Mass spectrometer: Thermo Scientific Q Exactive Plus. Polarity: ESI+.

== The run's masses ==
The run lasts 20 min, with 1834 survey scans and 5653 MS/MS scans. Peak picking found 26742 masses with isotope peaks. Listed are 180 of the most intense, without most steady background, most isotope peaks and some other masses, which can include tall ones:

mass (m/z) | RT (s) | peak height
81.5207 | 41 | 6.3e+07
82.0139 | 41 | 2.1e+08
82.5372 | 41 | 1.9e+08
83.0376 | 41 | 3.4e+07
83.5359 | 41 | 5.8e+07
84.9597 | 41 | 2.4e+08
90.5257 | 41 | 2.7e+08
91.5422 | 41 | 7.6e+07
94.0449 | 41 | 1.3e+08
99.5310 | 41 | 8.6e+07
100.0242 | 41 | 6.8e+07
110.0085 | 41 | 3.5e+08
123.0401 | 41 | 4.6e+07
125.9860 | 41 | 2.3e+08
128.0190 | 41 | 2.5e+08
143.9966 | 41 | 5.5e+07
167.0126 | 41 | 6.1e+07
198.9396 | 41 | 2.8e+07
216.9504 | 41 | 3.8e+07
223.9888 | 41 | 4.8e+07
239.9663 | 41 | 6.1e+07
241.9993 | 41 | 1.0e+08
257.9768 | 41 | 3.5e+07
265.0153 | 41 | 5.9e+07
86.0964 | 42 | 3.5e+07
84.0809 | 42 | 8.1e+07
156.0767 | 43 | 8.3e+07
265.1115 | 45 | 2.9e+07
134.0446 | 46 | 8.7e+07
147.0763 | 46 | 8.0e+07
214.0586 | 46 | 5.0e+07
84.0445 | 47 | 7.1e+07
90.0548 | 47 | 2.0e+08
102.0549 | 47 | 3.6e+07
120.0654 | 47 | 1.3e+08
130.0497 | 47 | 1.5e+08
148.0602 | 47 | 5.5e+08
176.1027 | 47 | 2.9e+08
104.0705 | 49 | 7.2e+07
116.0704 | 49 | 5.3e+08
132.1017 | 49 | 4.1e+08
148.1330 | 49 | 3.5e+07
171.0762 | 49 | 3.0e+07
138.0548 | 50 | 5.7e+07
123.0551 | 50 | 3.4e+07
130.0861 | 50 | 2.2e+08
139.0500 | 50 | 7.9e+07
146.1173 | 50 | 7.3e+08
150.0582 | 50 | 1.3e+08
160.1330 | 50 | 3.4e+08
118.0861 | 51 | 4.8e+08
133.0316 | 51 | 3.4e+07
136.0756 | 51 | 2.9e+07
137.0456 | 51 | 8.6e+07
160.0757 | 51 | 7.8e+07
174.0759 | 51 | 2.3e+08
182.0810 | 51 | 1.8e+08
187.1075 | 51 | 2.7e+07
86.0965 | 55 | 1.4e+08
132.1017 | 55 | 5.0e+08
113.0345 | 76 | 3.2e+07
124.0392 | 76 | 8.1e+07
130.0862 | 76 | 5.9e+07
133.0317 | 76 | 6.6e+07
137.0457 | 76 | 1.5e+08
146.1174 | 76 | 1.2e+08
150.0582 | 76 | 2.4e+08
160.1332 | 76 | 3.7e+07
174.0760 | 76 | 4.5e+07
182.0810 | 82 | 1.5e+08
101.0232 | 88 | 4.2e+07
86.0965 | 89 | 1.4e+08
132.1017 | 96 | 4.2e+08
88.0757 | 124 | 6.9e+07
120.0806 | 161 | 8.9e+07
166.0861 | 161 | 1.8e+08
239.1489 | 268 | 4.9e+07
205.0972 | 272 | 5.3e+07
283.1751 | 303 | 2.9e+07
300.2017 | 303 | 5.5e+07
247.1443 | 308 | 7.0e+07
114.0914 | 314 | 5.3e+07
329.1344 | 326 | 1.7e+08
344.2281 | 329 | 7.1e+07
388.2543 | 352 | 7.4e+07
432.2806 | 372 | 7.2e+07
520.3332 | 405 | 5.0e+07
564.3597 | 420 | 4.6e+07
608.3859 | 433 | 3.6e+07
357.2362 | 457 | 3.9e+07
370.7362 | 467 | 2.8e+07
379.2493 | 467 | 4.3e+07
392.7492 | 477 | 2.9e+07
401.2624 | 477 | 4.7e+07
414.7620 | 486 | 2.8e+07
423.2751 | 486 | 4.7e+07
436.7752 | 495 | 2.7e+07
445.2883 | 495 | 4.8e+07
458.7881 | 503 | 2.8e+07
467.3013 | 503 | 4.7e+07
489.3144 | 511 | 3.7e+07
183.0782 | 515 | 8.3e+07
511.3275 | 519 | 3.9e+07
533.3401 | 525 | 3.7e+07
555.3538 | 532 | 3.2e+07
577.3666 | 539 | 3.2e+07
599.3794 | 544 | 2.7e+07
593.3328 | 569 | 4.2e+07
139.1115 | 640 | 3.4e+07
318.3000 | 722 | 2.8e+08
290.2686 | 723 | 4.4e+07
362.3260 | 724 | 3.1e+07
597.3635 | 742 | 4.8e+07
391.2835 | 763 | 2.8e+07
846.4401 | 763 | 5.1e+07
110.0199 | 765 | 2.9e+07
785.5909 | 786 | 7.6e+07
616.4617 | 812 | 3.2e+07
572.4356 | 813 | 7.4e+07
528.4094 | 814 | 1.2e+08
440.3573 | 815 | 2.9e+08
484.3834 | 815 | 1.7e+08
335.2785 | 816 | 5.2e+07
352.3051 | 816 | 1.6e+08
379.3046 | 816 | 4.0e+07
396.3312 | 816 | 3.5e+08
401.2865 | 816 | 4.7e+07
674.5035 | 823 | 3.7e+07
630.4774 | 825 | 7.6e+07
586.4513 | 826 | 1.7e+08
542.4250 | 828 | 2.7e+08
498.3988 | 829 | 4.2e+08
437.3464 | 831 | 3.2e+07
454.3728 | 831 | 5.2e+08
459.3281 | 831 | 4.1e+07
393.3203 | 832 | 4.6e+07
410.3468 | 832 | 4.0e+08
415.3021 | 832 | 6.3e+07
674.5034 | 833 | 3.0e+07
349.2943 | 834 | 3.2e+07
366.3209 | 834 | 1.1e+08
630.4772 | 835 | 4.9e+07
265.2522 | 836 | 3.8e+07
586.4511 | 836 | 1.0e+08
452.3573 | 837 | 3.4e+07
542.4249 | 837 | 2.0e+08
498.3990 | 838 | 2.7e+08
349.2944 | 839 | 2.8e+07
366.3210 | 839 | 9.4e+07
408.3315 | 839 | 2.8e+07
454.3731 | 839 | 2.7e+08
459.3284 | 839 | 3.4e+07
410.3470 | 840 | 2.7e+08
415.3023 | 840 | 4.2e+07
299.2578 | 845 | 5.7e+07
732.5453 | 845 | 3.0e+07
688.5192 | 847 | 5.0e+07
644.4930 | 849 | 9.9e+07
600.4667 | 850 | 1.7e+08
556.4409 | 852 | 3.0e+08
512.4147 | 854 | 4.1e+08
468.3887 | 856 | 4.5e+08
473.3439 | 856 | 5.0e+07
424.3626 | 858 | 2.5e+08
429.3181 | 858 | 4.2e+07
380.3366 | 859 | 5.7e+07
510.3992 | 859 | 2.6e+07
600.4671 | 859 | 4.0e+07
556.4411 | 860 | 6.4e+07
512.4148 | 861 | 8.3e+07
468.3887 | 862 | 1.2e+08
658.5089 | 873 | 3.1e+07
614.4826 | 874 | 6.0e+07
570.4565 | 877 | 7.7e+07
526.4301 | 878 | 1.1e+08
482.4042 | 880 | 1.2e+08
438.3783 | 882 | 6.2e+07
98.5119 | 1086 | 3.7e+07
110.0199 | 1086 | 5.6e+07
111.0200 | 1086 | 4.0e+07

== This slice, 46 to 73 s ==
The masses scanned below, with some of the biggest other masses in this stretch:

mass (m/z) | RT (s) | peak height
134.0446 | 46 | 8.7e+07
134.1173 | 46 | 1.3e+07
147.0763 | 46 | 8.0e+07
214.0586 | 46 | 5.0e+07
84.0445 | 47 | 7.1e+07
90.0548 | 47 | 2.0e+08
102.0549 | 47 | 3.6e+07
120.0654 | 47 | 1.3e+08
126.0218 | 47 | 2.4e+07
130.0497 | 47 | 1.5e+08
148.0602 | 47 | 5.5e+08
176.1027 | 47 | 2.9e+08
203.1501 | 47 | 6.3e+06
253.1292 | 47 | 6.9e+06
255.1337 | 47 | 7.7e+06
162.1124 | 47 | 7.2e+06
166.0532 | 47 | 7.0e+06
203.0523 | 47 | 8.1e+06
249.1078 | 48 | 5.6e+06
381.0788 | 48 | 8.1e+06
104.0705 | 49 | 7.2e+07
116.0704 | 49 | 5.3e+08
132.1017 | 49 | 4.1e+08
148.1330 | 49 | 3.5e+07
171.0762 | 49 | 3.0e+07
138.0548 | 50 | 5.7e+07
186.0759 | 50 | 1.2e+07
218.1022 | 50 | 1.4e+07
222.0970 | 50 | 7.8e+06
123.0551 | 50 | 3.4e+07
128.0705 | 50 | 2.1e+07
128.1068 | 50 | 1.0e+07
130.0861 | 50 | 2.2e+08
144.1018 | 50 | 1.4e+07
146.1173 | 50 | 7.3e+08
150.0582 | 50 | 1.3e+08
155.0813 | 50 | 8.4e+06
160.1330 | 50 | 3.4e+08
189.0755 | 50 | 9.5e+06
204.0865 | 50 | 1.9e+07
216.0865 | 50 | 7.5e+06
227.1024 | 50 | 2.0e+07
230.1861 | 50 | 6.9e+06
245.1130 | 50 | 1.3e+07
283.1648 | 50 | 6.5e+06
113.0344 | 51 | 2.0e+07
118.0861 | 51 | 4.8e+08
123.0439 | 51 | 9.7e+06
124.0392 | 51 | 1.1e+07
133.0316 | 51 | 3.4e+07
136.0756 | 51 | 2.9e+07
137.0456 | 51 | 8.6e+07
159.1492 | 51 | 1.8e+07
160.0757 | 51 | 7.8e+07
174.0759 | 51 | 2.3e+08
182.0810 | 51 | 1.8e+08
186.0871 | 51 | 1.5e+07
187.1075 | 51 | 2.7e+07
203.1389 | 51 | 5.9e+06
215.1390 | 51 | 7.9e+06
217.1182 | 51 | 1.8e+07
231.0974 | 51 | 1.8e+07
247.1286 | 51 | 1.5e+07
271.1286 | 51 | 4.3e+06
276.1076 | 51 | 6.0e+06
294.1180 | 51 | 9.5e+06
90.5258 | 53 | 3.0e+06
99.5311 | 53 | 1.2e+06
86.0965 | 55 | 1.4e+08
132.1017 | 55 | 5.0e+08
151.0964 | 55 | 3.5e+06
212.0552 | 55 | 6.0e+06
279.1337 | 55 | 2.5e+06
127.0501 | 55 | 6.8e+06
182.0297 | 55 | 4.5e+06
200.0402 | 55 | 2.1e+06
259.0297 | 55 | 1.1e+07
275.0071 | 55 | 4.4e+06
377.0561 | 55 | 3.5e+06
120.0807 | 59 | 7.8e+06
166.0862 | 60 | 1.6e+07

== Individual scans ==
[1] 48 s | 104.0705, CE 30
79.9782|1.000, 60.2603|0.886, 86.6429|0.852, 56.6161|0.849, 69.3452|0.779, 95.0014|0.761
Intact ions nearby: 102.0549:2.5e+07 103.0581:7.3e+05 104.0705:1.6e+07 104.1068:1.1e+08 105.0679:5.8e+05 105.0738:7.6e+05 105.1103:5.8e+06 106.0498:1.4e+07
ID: Ion formula probably C4H10NO2+. Possibly formed in the source. Much of the strong signal is not assigned to this ion. The spectrum may be mixed.

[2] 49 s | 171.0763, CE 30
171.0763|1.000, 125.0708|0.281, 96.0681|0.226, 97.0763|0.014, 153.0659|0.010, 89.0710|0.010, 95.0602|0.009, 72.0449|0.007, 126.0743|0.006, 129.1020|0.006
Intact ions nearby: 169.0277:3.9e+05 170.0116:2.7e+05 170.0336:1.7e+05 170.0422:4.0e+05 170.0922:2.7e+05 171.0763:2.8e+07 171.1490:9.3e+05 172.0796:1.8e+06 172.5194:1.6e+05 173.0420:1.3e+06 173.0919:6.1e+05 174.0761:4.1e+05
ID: Tentatively 1-methyl-5-imidazolelactic acid, Cn1cncc1CC(O)C(=O)O (C7H10N2O3, [M+H]+). Class: Azoles.
Candidates for C7H10N2O3 [M+H]+, with the chance of each: 1-methyl-5-imidazolelactic acid, Cn1cncc1CC(O)C(=O)O, p=0.64; something else, p=0.36
Peak assignments: 171.0763 precursor; 125.0708 C6H9N2O+ (loss of CH2O2); 97.0763 C5H9N2+ (loss of C2H2O3)

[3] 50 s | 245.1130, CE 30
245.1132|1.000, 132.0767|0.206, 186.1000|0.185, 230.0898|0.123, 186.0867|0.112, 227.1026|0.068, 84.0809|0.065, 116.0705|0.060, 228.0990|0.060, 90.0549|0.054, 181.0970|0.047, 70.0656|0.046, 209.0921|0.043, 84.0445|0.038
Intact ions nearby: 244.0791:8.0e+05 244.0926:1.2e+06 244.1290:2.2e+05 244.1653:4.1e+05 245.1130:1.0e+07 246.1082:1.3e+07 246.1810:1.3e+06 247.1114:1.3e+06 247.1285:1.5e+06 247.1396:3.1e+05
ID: The ion is C10H17N2O5+. Class: Carboxylic acids and derivatives.
Peak assignments: 245.1132 precursor; 230.0898 C9H14N2O5+•; 227.1026 C10H15N2O4+ (loss of H2O); 209.0921 C10H13N2O3+ (loss of 2 H2O); 181.0970 C9H13N2O2+ (loss of CH2O2 + H2O); 116.0705 C5H10NO2+; 90.0549 C3H8NO2+; 84.0809 C5H10N+; 84.0445 C4H6NO+; 70.0656 C4H8N+

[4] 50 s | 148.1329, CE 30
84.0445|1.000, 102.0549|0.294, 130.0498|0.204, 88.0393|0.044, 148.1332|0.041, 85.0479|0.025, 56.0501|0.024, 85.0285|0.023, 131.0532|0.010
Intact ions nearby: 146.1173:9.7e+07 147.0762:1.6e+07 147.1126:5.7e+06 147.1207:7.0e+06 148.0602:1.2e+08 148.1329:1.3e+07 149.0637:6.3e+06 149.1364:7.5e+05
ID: No confident match or formula. The spectrum may be mixed.

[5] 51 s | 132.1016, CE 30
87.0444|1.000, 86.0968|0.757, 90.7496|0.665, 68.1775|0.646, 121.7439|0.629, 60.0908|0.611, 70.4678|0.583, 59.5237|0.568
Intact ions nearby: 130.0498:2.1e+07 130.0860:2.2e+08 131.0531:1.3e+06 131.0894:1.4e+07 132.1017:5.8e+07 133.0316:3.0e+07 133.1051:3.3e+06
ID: The ion is C6H14NO2+. Much of the strong signal is not assigned to this ion.

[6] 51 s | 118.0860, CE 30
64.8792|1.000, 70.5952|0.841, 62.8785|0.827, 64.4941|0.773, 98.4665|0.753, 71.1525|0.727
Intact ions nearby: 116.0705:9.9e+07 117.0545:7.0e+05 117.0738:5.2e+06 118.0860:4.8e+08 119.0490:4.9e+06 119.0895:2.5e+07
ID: Ion formula probably C5H12NO2+. Another ion of the same compound would help confirm this. Much of the strong signal is not assigned to this ion.

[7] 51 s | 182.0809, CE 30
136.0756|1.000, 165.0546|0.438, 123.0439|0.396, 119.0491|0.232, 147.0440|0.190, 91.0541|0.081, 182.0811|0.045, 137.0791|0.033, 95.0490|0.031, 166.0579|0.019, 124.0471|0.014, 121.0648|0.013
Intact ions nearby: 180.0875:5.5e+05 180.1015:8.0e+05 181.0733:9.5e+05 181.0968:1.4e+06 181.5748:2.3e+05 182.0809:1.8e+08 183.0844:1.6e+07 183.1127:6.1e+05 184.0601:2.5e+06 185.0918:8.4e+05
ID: Putatively Tyrosine (C9H11NO3, [M+H]+): c1cc(O)ccc1CC(N)C(=O)O. Belongs to Organic acids and derivatives > Carboxylic acids and derivatives.
Peak assignments: 182.0811 precursor; 165.0546 C9H9O3+ (loss of NH3); 147.0440 C9H7O2+ (loss of H2O + NH3); 136.0756 C8H10NO+ (loss of CH2O2); 123.0439 C7H7O2+ (loss of C2H5NO); 121.0648 C8H9O+ (loss of CH3NO2); 119.0491 C8H7O+ (loss of CH5NO2); 95.0490 C6H7O+ (loss of C3H5NO2); 91.0541 C7H7+ (loss of C2H5NO3)

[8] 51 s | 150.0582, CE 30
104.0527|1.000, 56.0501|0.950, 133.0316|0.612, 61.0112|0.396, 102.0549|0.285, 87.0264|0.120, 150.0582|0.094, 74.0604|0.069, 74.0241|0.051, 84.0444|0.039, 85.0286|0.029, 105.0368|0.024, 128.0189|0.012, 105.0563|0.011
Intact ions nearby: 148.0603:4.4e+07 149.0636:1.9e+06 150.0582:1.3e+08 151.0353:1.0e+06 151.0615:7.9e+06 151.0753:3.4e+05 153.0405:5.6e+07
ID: Putatively Methionine (C5H11NO2S, [M+H]+): CSCCC(N)C(=O)O. (Organic acids and derivatives > Carboxylic acids and derivatives).
Peak assignments: 150.0582 precursor; 133.0316 C5H9O2S+ (loss of NH3); 105.0368 C4H9OS+ (loss of CH3NO); 104.0527 C4H10NS+ (loss of CH2O2); 102.0549 C4H8NO2+ (loss of CH4S); 87.0264 C4H7S+ (loss of CH5NO2); 85.0286 C4H5O2+; 84.0444 C4H6NO+; 74.0604 C3H8NO+ (loss of C2H4OS); 74.0241 C2H4NO2+ (loss of C3H8S); 61.0112 C2H5S+ (loss of C3H7NO2); 56.0501 C3H6N+ (loss of C2H6O2S)

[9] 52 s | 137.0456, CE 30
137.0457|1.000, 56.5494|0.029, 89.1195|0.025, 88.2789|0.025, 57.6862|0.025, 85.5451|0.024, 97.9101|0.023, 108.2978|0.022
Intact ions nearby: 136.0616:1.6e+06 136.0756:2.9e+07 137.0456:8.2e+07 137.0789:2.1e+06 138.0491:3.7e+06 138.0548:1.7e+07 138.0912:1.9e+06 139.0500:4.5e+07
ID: Ion formula probably C5H5N4O+. This scan alone may not settle the call.

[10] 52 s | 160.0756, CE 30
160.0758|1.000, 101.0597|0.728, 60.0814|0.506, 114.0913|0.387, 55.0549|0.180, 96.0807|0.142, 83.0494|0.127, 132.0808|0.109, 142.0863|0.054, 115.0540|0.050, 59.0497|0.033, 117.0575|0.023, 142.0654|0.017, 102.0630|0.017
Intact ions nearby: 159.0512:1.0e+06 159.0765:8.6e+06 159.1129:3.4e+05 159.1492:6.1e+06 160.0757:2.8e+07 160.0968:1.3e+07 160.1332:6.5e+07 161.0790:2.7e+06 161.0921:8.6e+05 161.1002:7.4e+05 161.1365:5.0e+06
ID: C10H10NO+; most likely C10H9NO as [M+H]+. No structure assigned. The spectrum may be mixed.

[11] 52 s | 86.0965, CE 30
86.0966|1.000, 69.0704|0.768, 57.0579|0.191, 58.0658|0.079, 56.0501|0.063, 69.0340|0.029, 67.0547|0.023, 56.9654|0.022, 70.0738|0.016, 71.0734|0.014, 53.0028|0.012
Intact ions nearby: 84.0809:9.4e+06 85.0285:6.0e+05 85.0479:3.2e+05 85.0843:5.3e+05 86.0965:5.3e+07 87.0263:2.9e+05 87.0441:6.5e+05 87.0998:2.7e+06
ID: Appears at about the same time as scan 5, which has this ion among its fragments, so it may be a piece broken off in the ion source. Going by this scan only: The ion is C5H12N+. Possibly formed in the source.
Peak assignments: 86.0966 precursor; 69.0704 C5H9+ (loss of NH3); 58.0658 C3H8N+ (loss of C2H4); 56.0501 C3H6N+ (loss of C2H6)

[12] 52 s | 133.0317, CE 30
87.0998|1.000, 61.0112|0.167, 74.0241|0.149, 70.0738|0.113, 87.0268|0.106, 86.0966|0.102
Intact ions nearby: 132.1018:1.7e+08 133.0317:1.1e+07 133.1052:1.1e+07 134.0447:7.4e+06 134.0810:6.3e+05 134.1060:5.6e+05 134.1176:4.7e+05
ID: Elutes with scan 8, and the two masses fit one molecule, C5H11NO2S, as [M+H]+ there and [M+H-NH3]+ here. Going by this scan only: No confident match or formula. The spectrum may be mixed.

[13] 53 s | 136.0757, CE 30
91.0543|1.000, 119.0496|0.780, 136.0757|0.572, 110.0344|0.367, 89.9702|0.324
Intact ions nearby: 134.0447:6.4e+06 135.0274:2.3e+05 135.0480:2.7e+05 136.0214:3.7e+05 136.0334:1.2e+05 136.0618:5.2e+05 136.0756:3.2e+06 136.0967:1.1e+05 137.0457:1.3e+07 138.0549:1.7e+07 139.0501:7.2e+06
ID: Comes out with scan 7, whose fragments include this mass, so it may be a piece broken off in the ion source. Without that clue: The ion is C8H10NO+. Possibly formed in the source.
Peak assignments: 136.0757 precursor; 119.0496 C8H7O+ (loss of NH3); 91.0543 C7H7+ (loss of CH3NO)

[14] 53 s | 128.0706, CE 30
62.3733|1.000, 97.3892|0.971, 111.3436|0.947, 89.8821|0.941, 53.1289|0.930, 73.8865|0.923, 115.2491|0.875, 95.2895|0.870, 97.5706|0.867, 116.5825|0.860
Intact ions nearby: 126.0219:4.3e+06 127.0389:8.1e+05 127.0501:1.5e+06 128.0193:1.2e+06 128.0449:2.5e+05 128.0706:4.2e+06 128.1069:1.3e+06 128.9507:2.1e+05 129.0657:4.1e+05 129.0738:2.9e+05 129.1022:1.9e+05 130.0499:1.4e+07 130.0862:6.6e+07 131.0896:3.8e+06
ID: The ion is C6H10NO2+. Possibly formed in the source. Much of the strong signal is not assigned to this ion.

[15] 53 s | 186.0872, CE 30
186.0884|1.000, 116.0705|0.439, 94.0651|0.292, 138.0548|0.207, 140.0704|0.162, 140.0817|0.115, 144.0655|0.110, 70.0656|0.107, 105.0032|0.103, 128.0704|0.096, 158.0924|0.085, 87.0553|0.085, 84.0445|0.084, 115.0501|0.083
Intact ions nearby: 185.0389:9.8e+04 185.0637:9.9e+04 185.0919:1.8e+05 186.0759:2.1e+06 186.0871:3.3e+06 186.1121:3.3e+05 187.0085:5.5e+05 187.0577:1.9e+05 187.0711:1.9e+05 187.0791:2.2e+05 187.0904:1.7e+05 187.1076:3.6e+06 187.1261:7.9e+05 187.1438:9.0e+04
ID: The ion is C7H12N3O3+.
Peak assignments: 186.0884 precursor; 158.0924 C6H12N3O2+ (loss of CO); 144.0655 C6H10NO3+ (loss of CH2N2); 140.0817 C6H10N3O+ (loss of CH2O2); 128.0704 C6H10NO2+ (loss of CH2N2O); 116.0705 C5H10NO2+ (loss of C2H2N2O); 115.0501 C4H7N2O2+ (loss of C3H5NO); 94.0651 C6H8N+ (loss of CH4N2O3); 87.0553 C3H7N2O+ (loss of C4H5NO2); 84.0445 C4H6NO+; 70.0656 C4H8N+

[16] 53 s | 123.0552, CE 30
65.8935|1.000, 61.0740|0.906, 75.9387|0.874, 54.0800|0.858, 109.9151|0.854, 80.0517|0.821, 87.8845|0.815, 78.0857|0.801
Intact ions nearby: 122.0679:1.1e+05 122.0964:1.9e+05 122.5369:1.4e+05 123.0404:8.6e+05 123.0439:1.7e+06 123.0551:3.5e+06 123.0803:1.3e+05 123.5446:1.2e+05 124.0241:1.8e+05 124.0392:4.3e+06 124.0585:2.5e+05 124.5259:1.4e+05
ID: C6H7N2O+; most likely C6H6N2O as [M+H]+. No structure assigned. Much of the strong signal is not assigned to this ion.

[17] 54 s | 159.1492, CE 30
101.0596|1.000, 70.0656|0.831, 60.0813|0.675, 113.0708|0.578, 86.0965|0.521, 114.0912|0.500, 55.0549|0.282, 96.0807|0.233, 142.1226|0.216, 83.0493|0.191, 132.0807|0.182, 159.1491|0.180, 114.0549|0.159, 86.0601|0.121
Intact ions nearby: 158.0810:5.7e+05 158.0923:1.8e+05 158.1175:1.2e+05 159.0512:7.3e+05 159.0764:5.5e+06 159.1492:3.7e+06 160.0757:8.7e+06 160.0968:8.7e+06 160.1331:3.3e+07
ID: Likely C3:0 Cadaverine, CCC(=O)NCCCCCN (C8H18N2O, [M+H]+). Class: Carboxylic acids and derivatives. The spectrum may be mixed.
Candidates for C8H18N2O [M+H]+, with the chance of each: C3:0 Cadaverine, CCC(=O)NCCCCCN, p=0.80; something else, p=0.20
Peak assignments: 159.1491 precursor; 142.1226 C8H16NO+ (loss of NH3); 114.0912 C6H12NO+ (loss of C2H7N); 96.0807 C6H10N+; 86.0965 C5H12N+ (*CCCCCN); 86.0601 C4H8NO+ (*CNC(=O)CC); 83.0493 C5H7O+; 70.0656 C4H8N+ (loss of C4H11NO); 60.0813 C3H10N+ (loss of C5H9NO); 55.0549 C4H7+

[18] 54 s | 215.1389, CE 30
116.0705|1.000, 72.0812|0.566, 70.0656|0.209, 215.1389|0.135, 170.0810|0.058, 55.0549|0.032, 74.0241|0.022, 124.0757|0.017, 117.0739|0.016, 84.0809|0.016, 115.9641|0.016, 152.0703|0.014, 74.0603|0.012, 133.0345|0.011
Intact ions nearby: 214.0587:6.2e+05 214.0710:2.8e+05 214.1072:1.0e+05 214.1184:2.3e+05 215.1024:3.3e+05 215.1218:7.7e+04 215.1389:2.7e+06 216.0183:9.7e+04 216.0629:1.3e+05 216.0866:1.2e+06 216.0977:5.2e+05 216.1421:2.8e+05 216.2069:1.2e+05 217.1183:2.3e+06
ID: Neutral formula C10H18N2O3 ([M+H]+); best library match Valylproline, SMILES CC(C)C(N)C(=O)N1CCCC1C(=O)O. (Carboxylic acids and derivatives).
Peak assignments: 215.1389 precursor; 170.0810 C8H12NO3+ (loss of C2H7N); 152.0703 C8H10NO2+; 116.0705 C5H10NO2+ (*N1CCCC1C(=O)O); 84.0809 C5H10N+; 74.0603 C3H8NO+; 72.0812 C4H10N+ valine immonium; 70.0656 C4H8N+ pyrrolinium (proline/pyrrolidine immonium); 55.0549 C4H7+

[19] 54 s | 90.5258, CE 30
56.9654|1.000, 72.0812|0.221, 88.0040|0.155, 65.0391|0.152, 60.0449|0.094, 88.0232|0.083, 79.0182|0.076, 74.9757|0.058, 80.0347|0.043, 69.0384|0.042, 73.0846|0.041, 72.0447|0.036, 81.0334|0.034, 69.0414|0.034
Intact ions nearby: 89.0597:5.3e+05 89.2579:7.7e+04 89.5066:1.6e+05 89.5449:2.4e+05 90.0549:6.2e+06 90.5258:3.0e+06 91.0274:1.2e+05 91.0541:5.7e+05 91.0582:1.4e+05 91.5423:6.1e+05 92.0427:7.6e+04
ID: Not annotated. The spectrum may be mixed.

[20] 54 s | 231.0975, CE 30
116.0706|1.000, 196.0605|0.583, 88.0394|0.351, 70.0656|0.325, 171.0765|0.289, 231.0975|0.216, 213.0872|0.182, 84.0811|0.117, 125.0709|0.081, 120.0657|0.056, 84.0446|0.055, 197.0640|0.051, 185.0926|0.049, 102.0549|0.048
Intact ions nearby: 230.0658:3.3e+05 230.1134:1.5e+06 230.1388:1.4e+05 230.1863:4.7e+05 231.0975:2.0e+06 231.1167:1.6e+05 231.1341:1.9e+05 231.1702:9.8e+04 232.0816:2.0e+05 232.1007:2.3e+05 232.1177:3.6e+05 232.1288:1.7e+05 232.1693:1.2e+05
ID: [M+H]+ of C9H14N2O5; a weak lead is Aspartyl-proline, NC(CC(=O)O)C(=O)N1CCCC1C(=O)O or something close to it. Class: Carboxylic acids and derivatives.
Peak assignments: 231.0975 precursor; 213.0872 C9H13N2O4+ (loss of H2O); 196.0605 C9H10NO4+ (loss of H2O + NH3); 185.0926 C8H13N2O3+ (loss of CH2O2); 171.0765 C7H11N2O3+ (loss of C2H4O2); 125.0709 C6H9N2O+; 120.0657 C4H10NO3+; 116.0706 C5H10NO2+; 102.0549 C4H8NO2+; 88.0394 C3H6NO2+; 84.0811 C5H10N+; 84.0446 C4H6NO+; 70.0656 C4H8N+

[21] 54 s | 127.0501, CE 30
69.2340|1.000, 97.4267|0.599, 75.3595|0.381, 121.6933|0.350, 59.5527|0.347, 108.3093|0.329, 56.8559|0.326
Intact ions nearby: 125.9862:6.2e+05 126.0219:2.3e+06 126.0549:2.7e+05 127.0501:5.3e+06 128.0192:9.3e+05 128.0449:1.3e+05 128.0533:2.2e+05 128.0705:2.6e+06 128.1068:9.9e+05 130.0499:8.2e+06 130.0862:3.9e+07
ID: Ion formula probably C5H7N2O2+. This scan alone may not settle the call. Much of the strong signal is not assigned to this ion.

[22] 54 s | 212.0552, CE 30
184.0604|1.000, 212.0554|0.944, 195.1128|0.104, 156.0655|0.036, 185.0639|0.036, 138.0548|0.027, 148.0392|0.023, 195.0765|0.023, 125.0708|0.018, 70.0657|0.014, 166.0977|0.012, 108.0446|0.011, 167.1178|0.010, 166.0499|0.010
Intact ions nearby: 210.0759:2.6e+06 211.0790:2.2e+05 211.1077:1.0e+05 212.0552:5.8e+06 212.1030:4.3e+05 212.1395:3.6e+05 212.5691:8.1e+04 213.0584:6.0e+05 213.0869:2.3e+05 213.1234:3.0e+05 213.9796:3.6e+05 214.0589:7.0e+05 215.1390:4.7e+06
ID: C9H10NO5+; most likely C9H9NO5 as [M+H]+. No structure assigned.
Candidates for C9H9NO5 [M+H]+, with the chance of each: 4-(2-hydroxyethyl)pyridine-2,6-dicarboxylic acid, O=C(O)c1cc(CCO)cc(C(=O)O)n1, p=0.22; O=C(O)c1ccc(CC(O)C(=O)O)cn1 (in silico), p=0.11; something else, p=0.67
Peak assignments: 212.0554 precursor; 184.0604 C8H10NO4+ (loss of CO)

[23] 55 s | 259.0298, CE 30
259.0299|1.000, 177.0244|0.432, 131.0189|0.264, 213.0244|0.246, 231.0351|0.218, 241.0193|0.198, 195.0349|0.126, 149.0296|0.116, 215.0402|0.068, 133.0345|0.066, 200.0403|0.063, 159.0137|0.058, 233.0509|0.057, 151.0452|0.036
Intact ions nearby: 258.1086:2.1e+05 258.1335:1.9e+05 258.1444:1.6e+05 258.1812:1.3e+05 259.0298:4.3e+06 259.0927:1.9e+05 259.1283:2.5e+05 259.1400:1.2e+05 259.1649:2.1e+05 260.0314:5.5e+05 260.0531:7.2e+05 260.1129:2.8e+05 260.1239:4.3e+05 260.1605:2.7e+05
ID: Neutral losses: H2O to 241.0193, CO to 231.0351, CO2 to 215.0402, CH2O2 to 213.0244.

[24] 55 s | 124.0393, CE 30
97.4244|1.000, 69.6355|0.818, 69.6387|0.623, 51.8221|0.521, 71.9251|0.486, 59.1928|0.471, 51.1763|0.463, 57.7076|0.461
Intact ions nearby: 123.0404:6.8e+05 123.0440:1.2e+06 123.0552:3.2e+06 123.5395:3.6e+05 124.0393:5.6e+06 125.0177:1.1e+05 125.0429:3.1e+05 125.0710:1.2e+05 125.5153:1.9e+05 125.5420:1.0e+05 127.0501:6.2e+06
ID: Ion formula probably C6H6NO2+. This scan alone may not settle the call. Much of the strong signal is not assigned to this ion.

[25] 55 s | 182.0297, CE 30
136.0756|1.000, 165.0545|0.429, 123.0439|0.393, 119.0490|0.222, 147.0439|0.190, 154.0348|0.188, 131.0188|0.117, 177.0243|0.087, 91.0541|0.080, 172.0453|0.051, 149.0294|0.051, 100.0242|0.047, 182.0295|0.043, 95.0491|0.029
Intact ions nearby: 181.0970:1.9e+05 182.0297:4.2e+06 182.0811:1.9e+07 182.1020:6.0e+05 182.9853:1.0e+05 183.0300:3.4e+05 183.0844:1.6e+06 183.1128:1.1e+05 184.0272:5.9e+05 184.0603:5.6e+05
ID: No confident match or formula. The spectrum may be mixed.

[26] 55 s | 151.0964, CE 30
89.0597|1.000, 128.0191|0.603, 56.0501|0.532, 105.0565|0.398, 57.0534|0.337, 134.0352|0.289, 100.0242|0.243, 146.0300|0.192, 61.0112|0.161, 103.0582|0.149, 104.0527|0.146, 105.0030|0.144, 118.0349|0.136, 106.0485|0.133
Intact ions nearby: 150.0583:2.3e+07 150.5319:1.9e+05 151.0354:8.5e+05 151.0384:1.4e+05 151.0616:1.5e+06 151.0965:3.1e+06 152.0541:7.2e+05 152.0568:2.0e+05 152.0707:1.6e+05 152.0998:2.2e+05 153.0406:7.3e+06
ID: Tentatively Triethylene glycol, OCCOCCOCCO (C6H14O4, [M+H]+). Much of the strong signal is not assigned to this ion.

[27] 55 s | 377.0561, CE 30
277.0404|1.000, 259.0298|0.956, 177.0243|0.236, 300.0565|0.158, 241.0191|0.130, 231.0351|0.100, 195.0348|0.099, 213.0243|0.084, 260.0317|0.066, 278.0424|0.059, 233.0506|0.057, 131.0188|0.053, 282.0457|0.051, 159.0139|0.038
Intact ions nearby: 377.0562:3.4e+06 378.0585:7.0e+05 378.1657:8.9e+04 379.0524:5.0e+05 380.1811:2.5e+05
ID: Candidate ion formulas, none certain: C18H14N2NaO4S+, score 0.10.

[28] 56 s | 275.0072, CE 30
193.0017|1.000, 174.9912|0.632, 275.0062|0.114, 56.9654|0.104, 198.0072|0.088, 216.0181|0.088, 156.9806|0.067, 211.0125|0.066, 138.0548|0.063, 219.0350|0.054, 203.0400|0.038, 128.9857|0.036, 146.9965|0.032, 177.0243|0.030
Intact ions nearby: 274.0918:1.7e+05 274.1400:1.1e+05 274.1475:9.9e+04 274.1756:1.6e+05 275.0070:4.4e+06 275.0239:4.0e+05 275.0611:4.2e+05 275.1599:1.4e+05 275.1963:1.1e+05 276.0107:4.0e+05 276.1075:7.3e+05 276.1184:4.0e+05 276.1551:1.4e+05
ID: Reads as metal adduct ion.

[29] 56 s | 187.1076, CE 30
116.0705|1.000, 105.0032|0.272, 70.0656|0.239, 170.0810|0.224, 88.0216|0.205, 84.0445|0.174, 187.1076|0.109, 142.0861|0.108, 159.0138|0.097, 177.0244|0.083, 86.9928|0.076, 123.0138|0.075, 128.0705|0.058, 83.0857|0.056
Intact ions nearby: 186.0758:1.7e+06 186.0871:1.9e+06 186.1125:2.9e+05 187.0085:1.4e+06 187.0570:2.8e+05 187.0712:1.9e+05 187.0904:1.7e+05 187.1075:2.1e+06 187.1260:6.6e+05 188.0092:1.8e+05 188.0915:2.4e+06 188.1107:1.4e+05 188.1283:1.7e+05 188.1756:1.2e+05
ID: C8H15N2O3+; most likely C8H14N2O3 as [M+H]+. No structure assigned. Class: Carboxylic acids and derivatives.
Candidates for C8H14N2O3 [M+H]+, with the chance of each: Alanyl-proline, CC(N)C(=O)N1CCCC1C(=O)O, p=0.41; 1-[2-(methylamino)acetyl]pyrrolidine-2-carboxylic acid, CNCC(=O)N1CCCC1C(=O)O, p=0.13; something else, p=0.46
Peak assignments: 187.1076 precursor; 170.0810 C8H12NO3+ (loss of NH3); 142.0861 C7H12NO2+ (loss of CH3NO); 128.0705 C6H10NO2+ (loss of C2H5NO); 116.0705 C5H10NO2+ (loss of C3H5NO); 84.0445 C4H6NO+; 83.0857 C6H11+; 70.0656 C4H8N+

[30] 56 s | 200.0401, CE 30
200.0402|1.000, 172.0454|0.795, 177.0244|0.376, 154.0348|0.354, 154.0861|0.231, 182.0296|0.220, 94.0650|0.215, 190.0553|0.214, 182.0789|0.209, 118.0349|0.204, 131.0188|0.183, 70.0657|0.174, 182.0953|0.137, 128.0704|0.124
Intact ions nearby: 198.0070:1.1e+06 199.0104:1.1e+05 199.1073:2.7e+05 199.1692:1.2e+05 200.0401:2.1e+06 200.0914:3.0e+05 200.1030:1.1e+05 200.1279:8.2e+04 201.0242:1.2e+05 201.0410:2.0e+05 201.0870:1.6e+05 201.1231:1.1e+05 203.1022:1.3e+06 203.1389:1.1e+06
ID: Neutral losses: H2O to 182.0296, CO to 172.0454, CH2O2 to 154.0348. Low-mass fragments fit 70.0657 C4H8N+. Commonly read as 70.0657 (proline immonium), though other structures fit.

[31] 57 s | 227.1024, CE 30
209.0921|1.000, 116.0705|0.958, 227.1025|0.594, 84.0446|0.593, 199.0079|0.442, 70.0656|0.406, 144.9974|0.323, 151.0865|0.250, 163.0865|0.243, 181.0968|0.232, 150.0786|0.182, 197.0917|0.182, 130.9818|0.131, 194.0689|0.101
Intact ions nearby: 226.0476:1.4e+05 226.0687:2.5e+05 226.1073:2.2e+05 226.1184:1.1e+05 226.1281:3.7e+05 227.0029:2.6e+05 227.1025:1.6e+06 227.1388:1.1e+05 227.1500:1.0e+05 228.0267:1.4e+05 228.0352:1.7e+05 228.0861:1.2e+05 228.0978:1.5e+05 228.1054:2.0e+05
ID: Elutes with scan 3, which has this ion among its fragments, so it may be a piece formed before the scan. From this scan alone: C10H15N2O4+; most likely C10H14N2O4 as [M+H]+. No structure assigned. Class: Carboxylic acids and derivatives.
Peak assignments: 227.1025 precursor; 209.0921 C10H13N2O3+ (loss of H2O); 197.0917 C9H13N2O3+ (loss of CH2O); 194.0689 C9H10N2O3+•; 181.0968 C9H13N2O2+ (loss of CH2O2); 163.0865 C9H11N2O+ (loss of CH2O2 + H2O); 151.0865 C8H11N2O+ (loss of C2H4O3); 150.0786 C8H10N2O+•; 116.0705 C5H10NO2+; 84.0446 C4H6NO+; 70.0656 C4H8N+

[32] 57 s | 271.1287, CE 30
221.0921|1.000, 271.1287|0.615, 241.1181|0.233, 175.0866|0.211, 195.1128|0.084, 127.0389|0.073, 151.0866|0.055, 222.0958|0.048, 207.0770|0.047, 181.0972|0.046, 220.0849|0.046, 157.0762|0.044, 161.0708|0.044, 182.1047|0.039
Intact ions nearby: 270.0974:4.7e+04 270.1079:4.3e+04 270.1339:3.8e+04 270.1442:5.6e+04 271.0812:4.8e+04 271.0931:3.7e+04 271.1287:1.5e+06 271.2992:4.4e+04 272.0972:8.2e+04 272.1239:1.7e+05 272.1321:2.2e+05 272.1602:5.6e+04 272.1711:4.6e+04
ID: C12H19N2O5+; most likely C12H18N2O5 as [M+H]+. No structure assigned.
Candidates for C12H18N2O5 [M+H]+, with the chance of each: COC1=C(NCCO)C=C(CO)CC1=NCC(=O)O (in silico), p=0.05; COC1=C(N2CC2)CC(O)(CO)CC1=NCC(=O)O (in silico), p=0.05; CC=C(N=C1CC(O)(CO)CC(N)=C1OC)C(=O)O, p=0.04; something else, p=0.86
Peak assignments: 271.1287 precursor; 241.1181 C11H17N2O4+ (loss of CH2O); 221.0921 C11H13N2O3+; 207.0770 C10H11N2O3+; 195.1128 C10H15N2O2+ (loss of C2H4O3); 181.0972 C9H13N2O2+ (loss of C3H6O3); 175.0866 C10H11N2O+; 161.0708 C9H9N2O+; 157.0762 C10H9N2+; 151.0866 C8H11N2O+; 127.0389 C6H7O3+

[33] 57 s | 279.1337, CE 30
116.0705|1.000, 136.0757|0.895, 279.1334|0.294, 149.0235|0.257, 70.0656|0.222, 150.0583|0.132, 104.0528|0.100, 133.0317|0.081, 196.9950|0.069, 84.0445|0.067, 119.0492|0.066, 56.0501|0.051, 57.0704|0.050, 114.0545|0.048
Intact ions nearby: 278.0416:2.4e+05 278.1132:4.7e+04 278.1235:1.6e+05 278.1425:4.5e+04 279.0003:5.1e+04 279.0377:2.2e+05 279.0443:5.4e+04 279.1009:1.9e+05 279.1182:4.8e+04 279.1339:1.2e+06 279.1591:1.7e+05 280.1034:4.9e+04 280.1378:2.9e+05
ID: C14H19N2O4+; most likely C14H18N2O4 as [M+H]+. No structure assigned. Class: Carboxylic acids and derivatives.
Peak assignments: 279.1334 precursor; 149.0235 C8H5O3+; 136.0757 C8H10NO+; 119.0492 C8H7O+; 116.0705 C5H10NO2+; 114.0545 C5H8NO2+; 84.0445 C4H6NO+; 70.0656 C4H8N+; 57.0704 C4H9+; 56.0501 C3H6N+

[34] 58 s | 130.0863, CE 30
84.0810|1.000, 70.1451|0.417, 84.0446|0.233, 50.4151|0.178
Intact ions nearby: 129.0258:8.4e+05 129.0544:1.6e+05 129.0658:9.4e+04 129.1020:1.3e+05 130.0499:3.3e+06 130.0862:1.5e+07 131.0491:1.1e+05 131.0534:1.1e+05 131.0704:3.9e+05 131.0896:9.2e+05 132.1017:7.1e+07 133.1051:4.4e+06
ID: C6H12NO2+; most likely C6H11NO2 as [M+H]+. No structure assigned. Class: Carboxylic acids and derivatives.
Candidates for C6H11NO2 [M+H]+, with the chance of each: Pipecolic acid, O=C(O)C1CCCCN1, p=0.07; cycloleucine, NC1(C(=O)O)CCCC1, p=0.03; something else, p=0.90
Peak assignments: 84.0810 C5H10N+ (loss of CH2O2); 84.0446 C4H6NO+ (loss of C2H6O)

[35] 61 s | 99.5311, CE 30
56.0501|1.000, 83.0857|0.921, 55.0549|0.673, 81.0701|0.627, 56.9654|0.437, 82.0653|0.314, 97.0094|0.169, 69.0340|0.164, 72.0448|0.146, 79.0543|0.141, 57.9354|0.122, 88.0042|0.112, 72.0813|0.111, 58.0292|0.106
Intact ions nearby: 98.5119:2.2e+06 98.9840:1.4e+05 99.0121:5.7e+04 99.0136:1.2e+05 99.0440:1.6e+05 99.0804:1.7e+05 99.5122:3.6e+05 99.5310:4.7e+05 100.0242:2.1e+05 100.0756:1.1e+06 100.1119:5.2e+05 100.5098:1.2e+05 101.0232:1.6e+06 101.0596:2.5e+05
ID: Not annotated. The spectrum may be mixed.

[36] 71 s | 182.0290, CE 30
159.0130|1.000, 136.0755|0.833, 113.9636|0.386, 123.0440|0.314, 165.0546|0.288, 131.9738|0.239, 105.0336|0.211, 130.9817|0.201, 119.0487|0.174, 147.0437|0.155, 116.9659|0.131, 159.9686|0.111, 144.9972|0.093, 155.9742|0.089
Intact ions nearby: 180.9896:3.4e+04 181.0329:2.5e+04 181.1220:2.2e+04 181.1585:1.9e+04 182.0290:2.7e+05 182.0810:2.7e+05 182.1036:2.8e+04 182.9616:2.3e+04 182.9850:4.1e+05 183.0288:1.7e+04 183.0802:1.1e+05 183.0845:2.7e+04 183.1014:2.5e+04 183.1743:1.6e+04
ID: No confident match or formula. The spectrum may be mixed.

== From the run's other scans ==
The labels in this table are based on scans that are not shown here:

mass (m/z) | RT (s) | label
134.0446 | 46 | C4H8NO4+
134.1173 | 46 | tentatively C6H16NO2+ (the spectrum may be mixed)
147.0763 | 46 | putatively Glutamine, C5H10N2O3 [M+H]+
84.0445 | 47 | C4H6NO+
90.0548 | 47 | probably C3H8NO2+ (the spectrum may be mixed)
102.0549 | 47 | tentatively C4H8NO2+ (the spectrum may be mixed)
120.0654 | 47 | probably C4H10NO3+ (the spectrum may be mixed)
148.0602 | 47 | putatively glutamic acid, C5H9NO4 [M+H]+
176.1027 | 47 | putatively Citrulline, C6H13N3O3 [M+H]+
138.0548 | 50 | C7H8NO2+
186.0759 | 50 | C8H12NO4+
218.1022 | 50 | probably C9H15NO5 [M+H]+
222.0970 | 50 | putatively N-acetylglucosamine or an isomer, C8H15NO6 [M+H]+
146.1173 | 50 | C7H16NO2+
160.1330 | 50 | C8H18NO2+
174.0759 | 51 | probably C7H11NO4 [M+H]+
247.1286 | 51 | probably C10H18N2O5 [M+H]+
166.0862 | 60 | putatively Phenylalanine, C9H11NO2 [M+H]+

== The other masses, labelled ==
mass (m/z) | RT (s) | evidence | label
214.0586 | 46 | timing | probably [M+K]+ of the molecule that gives 176.1027 (putatively Citrulline)
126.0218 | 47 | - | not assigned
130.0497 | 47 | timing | probably [M+H-NH3]+ of the molecule that gives 147.0763 (putatively Glutamine)
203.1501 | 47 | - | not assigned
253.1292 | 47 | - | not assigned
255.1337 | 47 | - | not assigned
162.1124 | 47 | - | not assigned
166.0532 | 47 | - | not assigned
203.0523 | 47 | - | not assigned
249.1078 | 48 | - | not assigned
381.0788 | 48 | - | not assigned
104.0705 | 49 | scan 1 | tentatively C4H10NO2+ (the spectrum may be mixed)
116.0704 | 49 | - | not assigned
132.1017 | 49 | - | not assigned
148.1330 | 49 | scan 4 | not assigned
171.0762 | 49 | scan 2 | tentatively 1-methyl-5-imidazolelactic acid, C7H10N2O3 [M+H]+
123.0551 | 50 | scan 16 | probably C6H6N2O [M+H]+ (the spectrum may be mixed)
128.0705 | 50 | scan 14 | probably C6H10NO2+ (the spectrum may be mixed)
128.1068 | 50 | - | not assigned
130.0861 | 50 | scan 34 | probably C6H11NO2 [M+H]+
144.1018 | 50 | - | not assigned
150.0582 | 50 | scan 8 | putatively Methionine, C5H11NO2S [M+H]+
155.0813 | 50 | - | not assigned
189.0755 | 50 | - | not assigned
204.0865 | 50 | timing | probably [M+H-H2O]+ of the molecule that gives 222.0970 (putatively N-acetylglucosamine or an isomer)
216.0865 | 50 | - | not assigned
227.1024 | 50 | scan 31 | probably C10H14N2O4 [M+H]+
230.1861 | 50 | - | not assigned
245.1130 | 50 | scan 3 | C10H17N2O5+
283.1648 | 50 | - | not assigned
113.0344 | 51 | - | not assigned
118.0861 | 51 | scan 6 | tentatively C5H12NO2+ (the spectrum may be mixed)
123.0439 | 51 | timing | probably an in-source fragment of the molecule that gives 182.0810 (putatively Tyrosine)
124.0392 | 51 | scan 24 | tentatively C6H6NO2+ (the spectrum may be mixed)
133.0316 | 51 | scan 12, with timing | probably [M+H-NH3]+ of the molecule that gives 150.0582 (putatively Methionine)
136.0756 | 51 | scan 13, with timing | C8H10NO+, probably an in-source fragment of the molecule that gives 182.0810 (putatively Tyrosine)
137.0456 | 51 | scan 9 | tentatively C5H5N4O+
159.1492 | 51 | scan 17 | likely C3:0 Cadaverine, C8H18N2O [M+H]+ (the spectrum may be mixed)
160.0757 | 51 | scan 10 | probably C10H9NO [M+H]+ (the spectrum may be mixed)
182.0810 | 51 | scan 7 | putatively Tyrosine, C9H11NO3 [M+H]+
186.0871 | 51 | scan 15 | C7H12N3O3+
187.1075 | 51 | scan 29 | probably C8H14N2O3 [M+H]+
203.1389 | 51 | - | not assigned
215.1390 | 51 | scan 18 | putatively Valylproline, C10H18N2O3 [M+H]+
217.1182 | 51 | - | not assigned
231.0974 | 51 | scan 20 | tentatively Aspartyl-proline or an isomer, C9H14N2O5 [M+H]+
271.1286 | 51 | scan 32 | probably C12H18N2O5 [M+H]+
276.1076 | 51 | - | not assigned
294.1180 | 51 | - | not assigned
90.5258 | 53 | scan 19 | not assigned
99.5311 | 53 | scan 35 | not assigned
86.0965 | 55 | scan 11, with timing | C5H12N+, probably an in-source fragment of the molecule that gives 132.1017 (C6H14NO2+)
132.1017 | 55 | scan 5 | probably C6H14NO2+ (the spectrum may be mixed)
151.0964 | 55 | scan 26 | tentatively Triethylene glycol, C6H14O4 [M+H]+ (the spectrum may be mixed), usually a lab contaminant
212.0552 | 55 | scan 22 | probably C9H9NO5 [M+H]+
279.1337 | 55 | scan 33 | probably C14H18N2O4 [M+H]+
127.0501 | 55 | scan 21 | tentatively C5H7N2O2+ (the spectrum may be mixed)
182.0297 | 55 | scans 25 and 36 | not assigned
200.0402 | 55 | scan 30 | not assigned
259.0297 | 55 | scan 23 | not assigned
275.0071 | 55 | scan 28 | probably a metal adduct ion
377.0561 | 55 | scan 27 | not assigned
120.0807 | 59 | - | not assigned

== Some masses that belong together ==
- At 46 s, 2 masses probably come from one molecule, putatively Glutamine (C5H10N2O3): 147.0763 [M+H]+ and 130.0497 [M+H-NH3]+.
- At 47 s, 2 masses probably come from one molecule, putatively Citrulline (C6H13N3O3): 176.1027 [M+H]+ and 214.0586 [M+K]+.
- At 50 s, 2 masses probably come from one molecule, putatively N-acetylglucosamine or an isomer (C8H15NO6): 222.0970 [M+H]+ and 204.0865 [M+H-H2O]+.
- At 50 s, 2 masses probably come from one molecule, putatively Methionine (C5H11NO2S): 150.0582 [M+H]+ and 133.0316 [M+H-NH3]+.
- At 51 s, 3 masses probably come from one molecule, putatively Tyrosine (C9H11NO3): 182.0810 [M+H]+, 123.0439 fragment and 136.0756 fragment.